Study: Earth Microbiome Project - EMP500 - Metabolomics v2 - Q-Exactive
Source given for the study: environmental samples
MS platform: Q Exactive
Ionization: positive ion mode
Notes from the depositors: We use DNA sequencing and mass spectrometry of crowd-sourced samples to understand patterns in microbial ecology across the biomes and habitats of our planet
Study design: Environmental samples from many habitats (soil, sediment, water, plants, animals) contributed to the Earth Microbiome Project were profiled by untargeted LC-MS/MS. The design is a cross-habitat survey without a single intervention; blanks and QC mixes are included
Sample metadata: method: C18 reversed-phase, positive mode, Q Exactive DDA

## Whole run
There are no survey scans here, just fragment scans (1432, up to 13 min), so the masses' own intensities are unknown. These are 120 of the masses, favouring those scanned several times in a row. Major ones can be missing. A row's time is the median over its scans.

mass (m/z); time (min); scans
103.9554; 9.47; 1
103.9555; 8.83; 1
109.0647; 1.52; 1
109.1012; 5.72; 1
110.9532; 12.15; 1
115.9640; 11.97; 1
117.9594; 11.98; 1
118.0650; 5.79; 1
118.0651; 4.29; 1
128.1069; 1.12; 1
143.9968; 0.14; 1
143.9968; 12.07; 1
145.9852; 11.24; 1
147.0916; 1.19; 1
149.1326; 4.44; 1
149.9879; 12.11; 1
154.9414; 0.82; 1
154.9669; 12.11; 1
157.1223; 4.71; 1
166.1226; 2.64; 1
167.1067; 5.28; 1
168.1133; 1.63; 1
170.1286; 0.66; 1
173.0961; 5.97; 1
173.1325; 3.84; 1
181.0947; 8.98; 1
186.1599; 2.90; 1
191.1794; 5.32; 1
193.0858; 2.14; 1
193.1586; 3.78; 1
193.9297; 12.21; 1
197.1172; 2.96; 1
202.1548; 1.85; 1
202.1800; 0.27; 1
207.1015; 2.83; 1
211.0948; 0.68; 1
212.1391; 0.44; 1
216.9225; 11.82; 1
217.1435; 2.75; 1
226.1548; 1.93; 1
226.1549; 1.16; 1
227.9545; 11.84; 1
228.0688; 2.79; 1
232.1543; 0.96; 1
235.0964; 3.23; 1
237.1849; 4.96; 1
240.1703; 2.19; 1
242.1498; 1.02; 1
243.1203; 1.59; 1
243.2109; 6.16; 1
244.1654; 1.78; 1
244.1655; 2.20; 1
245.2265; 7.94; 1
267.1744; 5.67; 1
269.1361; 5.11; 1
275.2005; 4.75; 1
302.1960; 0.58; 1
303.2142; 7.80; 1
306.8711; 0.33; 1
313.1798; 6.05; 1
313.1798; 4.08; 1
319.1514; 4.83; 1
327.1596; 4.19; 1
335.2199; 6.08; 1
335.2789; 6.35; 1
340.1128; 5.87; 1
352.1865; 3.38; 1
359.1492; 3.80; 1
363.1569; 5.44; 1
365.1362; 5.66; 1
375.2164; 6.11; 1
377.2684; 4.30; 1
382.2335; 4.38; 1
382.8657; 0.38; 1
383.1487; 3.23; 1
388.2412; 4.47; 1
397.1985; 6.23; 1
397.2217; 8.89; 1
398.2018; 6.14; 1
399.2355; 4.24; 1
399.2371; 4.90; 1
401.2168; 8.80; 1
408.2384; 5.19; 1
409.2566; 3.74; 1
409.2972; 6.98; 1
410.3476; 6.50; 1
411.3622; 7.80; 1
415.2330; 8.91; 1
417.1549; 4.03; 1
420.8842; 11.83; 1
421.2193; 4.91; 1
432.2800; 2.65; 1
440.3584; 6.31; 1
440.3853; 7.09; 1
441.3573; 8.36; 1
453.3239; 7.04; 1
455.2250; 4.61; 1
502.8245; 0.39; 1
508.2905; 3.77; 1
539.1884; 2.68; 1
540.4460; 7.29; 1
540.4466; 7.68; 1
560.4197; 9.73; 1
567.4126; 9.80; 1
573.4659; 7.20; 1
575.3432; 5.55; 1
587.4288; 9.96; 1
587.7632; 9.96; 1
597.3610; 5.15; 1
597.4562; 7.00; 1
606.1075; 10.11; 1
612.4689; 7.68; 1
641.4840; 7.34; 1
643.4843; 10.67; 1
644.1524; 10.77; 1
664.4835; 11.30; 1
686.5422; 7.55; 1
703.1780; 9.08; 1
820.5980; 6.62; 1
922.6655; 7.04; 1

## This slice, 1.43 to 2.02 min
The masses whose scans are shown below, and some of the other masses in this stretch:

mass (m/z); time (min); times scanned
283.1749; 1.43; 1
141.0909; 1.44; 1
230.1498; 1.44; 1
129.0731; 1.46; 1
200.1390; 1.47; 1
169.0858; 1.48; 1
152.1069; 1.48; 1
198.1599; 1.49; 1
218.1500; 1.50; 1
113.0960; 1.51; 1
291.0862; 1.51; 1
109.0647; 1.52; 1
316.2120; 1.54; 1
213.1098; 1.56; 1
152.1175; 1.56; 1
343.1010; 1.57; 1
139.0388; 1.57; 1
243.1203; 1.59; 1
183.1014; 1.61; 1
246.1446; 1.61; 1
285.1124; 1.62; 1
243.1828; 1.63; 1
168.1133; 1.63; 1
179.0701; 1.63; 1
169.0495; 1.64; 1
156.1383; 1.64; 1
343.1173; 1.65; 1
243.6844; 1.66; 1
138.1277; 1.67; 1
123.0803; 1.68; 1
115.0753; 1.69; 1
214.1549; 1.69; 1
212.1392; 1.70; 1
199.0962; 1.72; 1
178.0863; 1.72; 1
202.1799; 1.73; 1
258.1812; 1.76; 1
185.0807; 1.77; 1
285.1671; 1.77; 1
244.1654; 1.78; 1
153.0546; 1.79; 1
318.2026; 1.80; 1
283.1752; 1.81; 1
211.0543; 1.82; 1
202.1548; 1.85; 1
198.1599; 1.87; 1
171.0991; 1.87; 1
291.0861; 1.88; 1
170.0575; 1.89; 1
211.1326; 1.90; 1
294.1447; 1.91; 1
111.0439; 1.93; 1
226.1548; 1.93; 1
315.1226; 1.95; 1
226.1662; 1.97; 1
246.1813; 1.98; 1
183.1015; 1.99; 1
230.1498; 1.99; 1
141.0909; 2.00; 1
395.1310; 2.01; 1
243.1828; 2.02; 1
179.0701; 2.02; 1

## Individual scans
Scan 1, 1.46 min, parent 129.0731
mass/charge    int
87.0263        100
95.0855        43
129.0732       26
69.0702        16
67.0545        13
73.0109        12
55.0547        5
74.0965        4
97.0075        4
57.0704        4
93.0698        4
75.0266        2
Ion formula C7H13S+; adduct and structure open. Confidence 1.00.
Peak formulas, by exact mass:
m/z 55.0547 C4H7+
m/z 67.0545 C5H7+
m/z 69.0702 C5H9+
m/z 73.0109 C3H5S+
m/z 87.0263 C4H7S+
m/z 95.0855 C7H11+
m/z 129.0732 C7H13S+ precursor

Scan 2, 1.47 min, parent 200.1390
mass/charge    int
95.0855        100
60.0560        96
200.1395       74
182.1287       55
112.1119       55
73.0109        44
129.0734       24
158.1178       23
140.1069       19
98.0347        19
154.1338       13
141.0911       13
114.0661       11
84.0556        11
Ion formula probably C9H18N3O2+. Confidence 0.52.
Peak formulas, by exact mass:
m/z 84.0556 C3H6N3+
m/z 95.0855 C7H11+
m/z 98.0347 C3H4N3O+
m/z 112.1119 C7H14N+
m/z 114.0661 C4H8N3O+
m/z 140.1069 C8H14NO+
m/z 141.0911 C8H13O2+
m/z 154.1338 C8H16N3+
m/z 158.1178 C8H16NO2+
m/z 182.1287 C9H16N3O+
m/z 200.1395 C9H18N3O2+ precursor

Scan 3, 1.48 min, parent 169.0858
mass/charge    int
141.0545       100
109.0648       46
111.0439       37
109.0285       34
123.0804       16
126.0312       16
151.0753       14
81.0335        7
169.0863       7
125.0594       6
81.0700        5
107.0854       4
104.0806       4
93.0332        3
Ion formula C9H13O3+; adduct and structure open. Confidence 1.00.
Peak formulas, by exact mass:
m/z 81.0335 C5H5O+
m/z 81.0700 C6H9+
m/z 109.0285 C6H5O2+
m/z 109.0648 C7H9O+
m/z 111.0439 C6H7O2+
m/z 123.0804 C8H11O+
m/z 125.0594 C7H9O2+
m/z 126.0312 C6H6O3+•
m/z 141.0545 C7H9O3+
m/z 151.0753 C9H11O2+
m/z 169.0863 C9H13O3+ precursor

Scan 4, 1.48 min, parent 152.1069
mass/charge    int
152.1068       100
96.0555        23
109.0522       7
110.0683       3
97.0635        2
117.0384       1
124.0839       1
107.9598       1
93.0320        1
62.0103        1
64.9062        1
Ion formula probably C9H14NO+.

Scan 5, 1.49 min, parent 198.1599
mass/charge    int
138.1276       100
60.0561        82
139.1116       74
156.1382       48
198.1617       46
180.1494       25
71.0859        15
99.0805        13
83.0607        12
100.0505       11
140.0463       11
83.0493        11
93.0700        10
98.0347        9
Ion formula C10H20N3O+; adduct and structure open. Confidence 0.98.
Peak formulas, by exact mass:
m/z 71.0859 C5H11+
m/z 83.0493 C5H7O+
m/z 83.0607 C4H7N2+
m/z 93.0700 C7H9+
m/z 98.0347 C3H4N3O+
m/z 99.0805 C6H11O+
m/z 100.0505 C3H6N3O+
m/z 138.1276 C9H16N+
m/z 139.1116 C9H15O+
m/z 156.1382 C9H18NO+
m/z 180.1494 C10H18N3+
m/z 198.1617 C10H20N3O+ precursor

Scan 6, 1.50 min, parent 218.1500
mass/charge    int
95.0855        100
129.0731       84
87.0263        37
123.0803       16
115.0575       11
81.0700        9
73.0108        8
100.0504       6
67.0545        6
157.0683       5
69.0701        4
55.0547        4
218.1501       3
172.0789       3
Ion formula probably C9H20N3O3+.

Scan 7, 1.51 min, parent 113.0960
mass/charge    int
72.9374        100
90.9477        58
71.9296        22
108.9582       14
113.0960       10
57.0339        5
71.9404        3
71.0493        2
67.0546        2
Ion formula probably C7H13O+. Some main peaks are unassigned, so the spectrum may be mixed.

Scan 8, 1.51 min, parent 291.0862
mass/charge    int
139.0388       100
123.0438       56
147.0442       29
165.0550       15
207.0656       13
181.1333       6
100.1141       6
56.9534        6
Neutral formula C15H14O6 ([M+H]+); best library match epicatechin, SMILES Oc1cc(O)c2c(c1)OC(c1ccc(O)c(O)c1)C(O)C2. The isomer 3`,4,4`,5,7-Pentahydroxyflavan (Oc1cc(O)c2c(c1)OC(c1ccc(O)c(O)c1)CC2O) fits about as well.
Peak formulas, by exact mass:
m/z 123.0438 C7H7O2+
m/z 139.0388 C7H7O3+
m/z 147.0442 C9H7O2+
m/z 165.0550 C9H9O3+
m/z 207.0656 C11H11O4+

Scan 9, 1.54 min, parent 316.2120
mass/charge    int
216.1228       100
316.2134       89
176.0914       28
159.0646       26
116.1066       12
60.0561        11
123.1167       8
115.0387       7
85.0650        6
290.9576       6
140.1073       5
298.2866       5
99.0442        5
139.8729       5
[M+H]+ of C16H29NO5; best candidate, uncertain: COC(=O)CCC(=O)OCCN1C(C)(C)CC(O)CC1(C)C. Confidence 0.63.
Chance of each structure for C16H29NO5 [M+H]+:
0.63 COC(=O)CCC(=O)OCCN1C(C)(C)CC(O)CC1(C)C
0.06 C=C(CC(=O)OC)OOCCN1C(C)(C)CC(O)CC1(C)C
0.03 COC(=O)CCC(=O)OCCN1C(C)(C)CCC(O)C1(C)C
0.28 other
Peak formulas, by exact mass:
m/z 85.0650 C5H9O+
m/z 99.0442 C5H7O2+
m/z 115.0387 C5H7O3+
m/z 116.1066 C6H14NO+
m/z 123.1167 C9H15+
m/z 140.1073 C8H14NO+
m/z 159.0646 C7H11O4+
m/z 176.0914 C7H14NO4+
m/z 216.1228 C10H18NO4+
m/z 316.2134 C16H30NO5+ precursor

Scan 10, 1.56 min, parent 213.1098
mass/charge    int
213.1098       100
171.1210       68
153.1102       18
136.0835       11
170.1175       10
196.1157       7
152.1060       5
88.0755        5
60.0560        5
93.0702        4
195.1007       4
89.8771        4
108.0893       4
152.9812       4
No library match. No confident formula. Fragments with one fitting formula: 88.0755 C4H10NO+.

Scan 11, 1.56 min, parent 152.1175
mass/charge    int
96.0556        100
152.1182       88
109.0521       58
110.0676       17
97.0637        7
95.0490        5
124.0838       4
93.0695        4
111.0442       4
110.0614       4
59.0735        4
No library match. No confident formula. Mass differences fit C4H8 to 96.0556. Fragments with one fitting formula: 96.0556 C4H6N3+.

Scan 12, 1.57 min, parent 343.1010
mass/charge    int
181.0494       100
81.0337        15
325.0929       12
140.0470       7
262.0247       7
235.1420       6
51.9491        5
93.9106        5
[M+H-H2O]+ of C15H20O10; a weak lead is COc1cc(C(=O)OCC2OC(O)C(O)C(O)C2O)cc(OC)c1O or something close to it. Confidence 0.52. Class: Tannins.
Chance of each structure for C15H20O10 [M+H-H2O]+:
0.34 COc1cc(C(=O)OCC2OC(O)C(O)C(O)C2O)cc(OC)c1O
0.05 Benzoic acid + 1O, 2MeO, O-Hex, COc1cc(C(=O)OC2OC(CO)C(O)C(O)C2O)cc(OC)c1O
0.61 other
Peak formulas, by exact mass:
m/z 81.0337 C5H5O+
m/z 181.0494 C9H9O4+

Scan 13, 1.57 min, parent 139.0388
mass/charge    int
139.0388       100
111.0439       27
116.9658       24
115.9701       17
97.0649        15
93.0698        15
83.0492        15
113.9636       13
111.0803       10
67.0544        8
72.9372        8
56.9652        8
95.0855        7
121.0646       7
C7H7O3+; most likely C7H6O3 as [M+H]+. No structure assigned.

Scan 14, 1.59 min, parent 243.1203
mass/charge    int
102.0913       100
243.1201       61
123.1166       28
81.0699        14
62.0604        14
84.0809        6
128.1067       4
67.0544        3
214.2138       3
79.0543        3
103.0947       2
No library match. No confident formula. Fragments with one fitting formula: 102.0913 C5H12NO+, 84.0809 C5H10N+, 81.0699 C6H9+, 62.0604 C2H8NO+.

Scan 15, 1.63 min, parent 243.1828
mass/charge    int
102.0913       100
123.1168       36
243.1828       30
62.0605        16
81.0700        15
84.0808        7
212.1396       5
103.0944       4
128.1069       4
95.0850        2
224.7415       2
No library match. No confident formula. Fragments with one fitting formula: 123.1168 C9H15+, 102.0913 C5H12NO+, 84.0808 C5H10N+, 81.0700 C6H9+, 62.0605 C2H8NO+.

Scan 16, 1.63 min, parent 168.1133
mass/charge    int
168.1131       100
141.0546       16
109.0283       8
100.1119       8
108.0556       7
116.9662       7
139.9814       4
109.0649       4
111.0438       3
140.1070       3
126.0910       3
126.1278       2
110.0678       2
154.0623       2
Ion formula probably C8H14N3O+. Another ion of the same compound would help confirm this.

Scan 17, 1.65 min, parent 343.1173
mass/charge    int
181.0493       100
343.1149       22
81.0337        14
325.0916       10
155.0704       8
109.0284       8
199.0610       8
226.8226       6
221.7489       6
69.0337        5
Ion C19H19O6+; neutral C19H18O6, RDBE 11; structure open.
Peak formulas, by exact mass:
m/z 69.0337 C4H5O+
m/z 81.0337 C5H5O+
m/z 109.0284 C6H5O2+
m/z 155.0704 C8H11O3+
m/z 181.0493 C9H9O4+
m/z 199.0610 C9H11O5+
m/z 343.1149 C19H19O6+ precursor

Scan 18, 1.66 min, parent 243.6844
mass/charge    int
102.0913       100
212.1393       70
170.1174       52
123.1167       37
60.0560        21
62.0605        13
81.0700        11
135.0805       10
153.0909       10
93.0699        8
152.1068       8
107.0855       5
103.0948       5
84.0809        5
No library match. No confident formula.

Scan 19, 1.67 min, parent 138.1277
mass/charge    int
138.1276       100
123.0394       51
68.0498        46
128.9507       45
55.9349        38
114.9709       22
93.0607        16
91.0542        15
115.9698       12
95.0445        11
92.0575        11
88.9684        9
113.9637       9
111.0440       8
Ion formula probably C9H16N+.

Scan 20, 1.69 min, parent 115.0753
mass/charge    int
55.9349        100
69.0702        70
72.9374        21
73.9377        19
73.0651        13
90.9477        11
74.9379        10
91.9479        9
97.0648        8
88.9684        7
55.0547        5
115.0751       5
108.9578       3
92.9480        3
C6H11O2+; most likely C6H10O2 as [M+H]+. No structure assigned. Some main peaks are unassigned, so the spectrum may be mixed.

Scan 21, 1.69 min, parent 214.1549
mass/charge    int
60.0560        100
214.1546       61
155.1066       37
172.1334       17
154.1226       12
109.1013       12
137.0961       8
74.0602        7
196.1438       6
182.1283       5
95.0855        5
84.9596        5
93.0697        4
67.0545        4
Ion formula C10H20N3O2+; adduct and structure open. Confidence 0.95.
Peak formulas, by exact mass:
m/z 67.0545 C5H7+
m/z 74.0602 C3H8NO+
m/z 93.0697 C7H9+
m/z 95.0855 C7H11+
m/z 109.1013 C8H13+
m/z 137.0961 C9H13O+
m/z 154.1226 C9H16NO+
m/z 155.1066 C9H15O2+
m/z 172.1334 C9H18NO2+
m/z 182.1283 C9H16N3O+
m/z 196.1438 C10H18N3O+
m/z 214.1546 C10H20N3O2+ precursor

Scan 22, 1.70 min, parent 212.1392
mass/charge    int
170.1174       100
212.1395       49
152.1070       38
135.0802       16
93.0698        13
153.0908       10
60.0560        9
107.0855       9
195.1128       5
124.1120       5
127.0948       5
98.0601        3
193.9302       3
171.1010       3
Ion formula C10H18N3O2+; adduct and structure open. Confidence 0.97.
Peak formulas, by exact mass:
m/z 93.0698 C7H9+
m/z 107.0855 C8H11+
m/z 124.1120 C8H14N+
m/z 135.0802 C9H11O+
m/z 152.1070 C9H14NO+
m/z 153.0908 C9H13O2+
m/z 170.1174 C9H16NO2+
m/z 195.1128 C10H15N2O2+
m/z 212.1395 C10H18N3O2+ precursor

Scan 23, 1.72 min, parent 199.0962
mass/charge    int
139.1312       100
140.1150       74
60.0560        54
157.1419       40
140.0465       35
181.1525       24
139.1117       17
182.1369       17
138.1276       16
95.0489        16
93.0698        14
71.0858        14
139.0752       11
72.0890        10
C10H15O4+; most likely C10H14O4 as [M+H]+. No structure assigned. Some main peaks are unassigned, so the spectrum may be mixed.

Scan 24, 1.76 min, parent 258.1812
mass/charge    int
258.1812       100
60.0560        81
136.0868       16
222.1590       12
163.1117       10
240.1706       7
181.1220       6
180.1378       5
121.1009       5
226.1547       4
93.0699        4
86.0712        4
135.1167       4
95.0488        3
Ion formula probably C12H24N3O3+. Confidence 0.64.
Peak formulas, by exact mass:
m/z 86.0712 C3H8N3+
m/z 93.0699 C7H9+
m/z 121.1009 C9H13+
m/z 135.1167 C10H15+
m/z 136.0868 C7H10N3+
m/z 163.1117 C11H15O+
m/z 180.1378 C11H18NO+
m/z 181.1220 C11H17O2+
m/z 226.1547 C11H20N3O2+
m/z 240.1706 C12H22N3O2+
m/z 258.1812 C12H24N3O3+ precursor

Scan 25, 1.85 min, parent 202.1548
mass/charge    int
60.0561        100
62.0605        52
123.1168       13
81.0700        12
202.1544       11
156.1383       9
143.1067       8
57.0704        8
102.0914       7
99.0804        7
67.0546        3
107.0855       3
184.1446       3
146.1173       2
Ion formula C9H20N3O2+; adduct and structure open. Confidence 0.99.
Peak formulas, by exact mass:
m/z 57.0704 C4H9+
m/z 62.0605 C2H8NO+
m/z 81.0700 C6H9+
m/z 99.0804 C6H11O+
m/z 102.0914 C5H12NO+
m/z 143.1067 C8H15O2+
m/z 202.1544 C9H20N3O2+ precursor

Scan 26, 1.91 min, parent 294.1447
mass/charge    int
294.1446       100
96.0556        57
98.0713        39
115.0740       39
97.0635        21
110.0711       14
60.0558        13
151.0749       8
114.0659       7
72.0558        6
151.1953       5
Ion formula probably C14H20N3O4+. Confidence 0.58.
Peak formulas, by exact mass:
m/z 96.0556 C4H6N3+
m/z 98.0713 C4H8N3+
m/z 110.0711 C5H8N3+
m/z 114.0659 C4H8N3O+
m/z 151.0749 C9H11O2+
m/z 294.1446 C14H20N3O4+ precursor

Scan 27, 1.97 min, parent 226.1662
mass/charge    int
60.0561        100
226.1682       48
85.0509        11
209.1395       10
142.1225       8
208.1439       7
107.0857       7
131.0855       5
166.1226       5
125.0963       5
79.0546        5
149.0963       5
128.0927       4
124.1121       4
Ion formula C10H20N5O+; adduct and structure open. Confidence 0.96.
Peak formulas, by exact mass:
m/z 79.0546 C6H7+
m/z 142.1225 C8H16NO+
m/z 209.1395 C10H17N4O+
m/z 226.1682 C10H20N5O+ precursor

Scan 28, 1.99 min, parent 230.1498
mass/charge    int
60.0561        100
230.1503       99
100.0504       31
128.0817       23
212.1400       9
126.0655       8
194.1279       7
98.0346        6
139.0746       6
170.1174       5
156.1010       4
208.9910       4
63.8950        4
Ion formula probably C10H20N3O3+. Confidence 0.73.
Chance of each structure for C10H19N3O3 [M+H]+:
0.15 N=C(N)NC(=O)CCCCCCCC(=O)O (in silico)
0.85 other
Peak formulas, by exact mass:
m/z 98.0346 C3H4N3O+
m/z 100.0504 C3H6N3O+
m/z 126.0655 C5H8N3O+
m/z 128.0817 C5H10N3O+
m/z 139.0746 C8H11O2+
m/z 156.1010 C8H14NO2+
m/z 170.1174 C9H16NO2+
m/z 194.1279 C10H16N3O+
m/z 212.1400 C10H18N3O2+
m/z 230.1503 C10H20N3O3+ precursor

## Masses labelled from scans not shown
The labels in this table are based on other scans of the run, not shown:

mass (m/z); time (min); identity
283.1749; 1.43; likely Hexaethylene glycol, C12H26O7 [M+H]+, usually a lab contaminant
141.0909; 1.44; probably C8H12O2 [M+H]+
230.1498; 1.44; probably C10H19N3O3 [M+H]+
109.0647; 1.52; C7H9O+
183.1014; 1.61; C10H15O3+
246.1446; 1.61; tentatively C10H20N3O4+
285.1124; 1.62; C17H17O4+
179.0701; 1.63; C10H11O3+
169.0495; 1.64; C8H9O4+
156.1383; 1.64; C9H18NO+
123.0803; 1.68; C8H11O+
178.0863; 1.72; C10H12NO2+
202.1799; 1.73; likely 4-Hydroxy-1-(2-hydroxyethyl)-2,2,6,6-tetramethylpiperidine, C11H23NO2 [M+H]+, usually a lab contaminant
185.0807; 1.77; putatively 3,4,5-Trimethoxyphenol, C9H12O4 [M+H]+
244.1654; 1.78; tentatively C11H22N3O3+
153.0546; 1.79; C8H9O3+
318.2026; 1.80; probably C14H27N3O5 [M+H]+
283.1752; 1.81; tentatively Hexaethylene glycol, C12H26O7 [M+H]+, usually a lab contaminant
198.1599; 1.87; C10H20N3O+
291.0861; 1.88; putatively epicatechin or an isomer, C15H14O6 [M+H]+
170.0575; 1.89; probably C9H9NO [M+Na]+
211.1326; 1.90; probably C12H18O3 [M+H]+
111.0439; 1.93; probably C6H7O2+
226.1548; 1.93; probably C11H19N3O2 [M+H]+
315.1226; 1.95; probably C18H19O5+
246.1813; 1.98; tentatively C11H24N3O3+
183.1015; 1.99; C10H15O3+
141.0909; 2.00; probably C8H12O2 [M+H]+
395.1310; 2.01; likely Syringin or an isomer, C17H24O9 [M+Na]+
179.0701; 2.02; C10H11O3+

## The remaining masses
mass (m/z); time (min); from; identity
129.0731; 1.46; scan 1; C7H13S+
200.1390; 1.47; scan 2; tentatively C9H18N3O2+
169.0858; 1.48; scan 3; C9H13O3+
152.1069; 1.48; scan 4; tentatively C9H14NO+
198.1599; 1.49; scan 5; C10H20N3O+
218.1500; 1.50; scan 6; tentatively C9H20N3O3+
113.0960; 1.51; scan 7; tentatively C7H13O+ (the spectrum may be mixed)
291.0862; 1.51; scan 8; putatively epicatechin or an isomer, C15H14O6 [M+H]+
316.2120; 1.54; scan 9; tentatively COC(=O)CCC(=O)OCCN1C(C)(C)CC(O)CC1(C)C, C16H29NO5 [M+H]+, usually a lab contaminant
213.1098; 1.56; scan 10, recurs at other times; not assigned (perhaps background, or a peak's tail)
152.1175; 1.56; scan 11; not assigned
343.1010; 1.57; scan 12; tentatively COc1cc(C(=O)OCC2OC(O)C(O)C(O)C2O)cc(OC)c1O or an isomer, C15H20O10 [M+H-H2O]+
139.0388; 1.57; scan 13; probably C7H6O3 [M+H]+
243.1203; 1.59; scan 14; not assigned
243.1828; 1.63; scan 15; not assigned
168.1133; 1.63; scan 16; tentatively C8H14N3O+
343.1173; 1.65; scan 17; C19H19O6+
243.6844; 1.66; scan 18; not assigned
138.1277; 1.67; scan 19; tentatively C9H16N+
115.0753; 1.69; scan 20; probably C6H10O2 [M+H]+ (the spectrum may be mixed)
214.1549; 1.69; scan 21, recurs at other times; C10H20N3O2+ (perhaps background, or a peak's tail)
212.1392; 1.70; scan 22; C10H18N3O2+
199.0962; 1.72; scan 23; probably C10H14O4 [M+H]+ (the spectrum may be mixed)
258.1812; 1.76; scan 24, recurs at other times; tentatively C12H24N3O3+ (perhaps background, or a peak's tail)
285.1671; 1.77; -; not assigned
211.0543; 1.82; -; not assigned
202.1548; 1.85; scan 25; C9H20N3O2+
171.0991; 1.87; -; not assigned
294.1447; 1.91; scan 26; tentatively C14H20N3O4+
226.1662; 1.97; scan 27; C10H20N5O+
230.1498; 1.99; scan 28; tentatively C10H20N3O3+
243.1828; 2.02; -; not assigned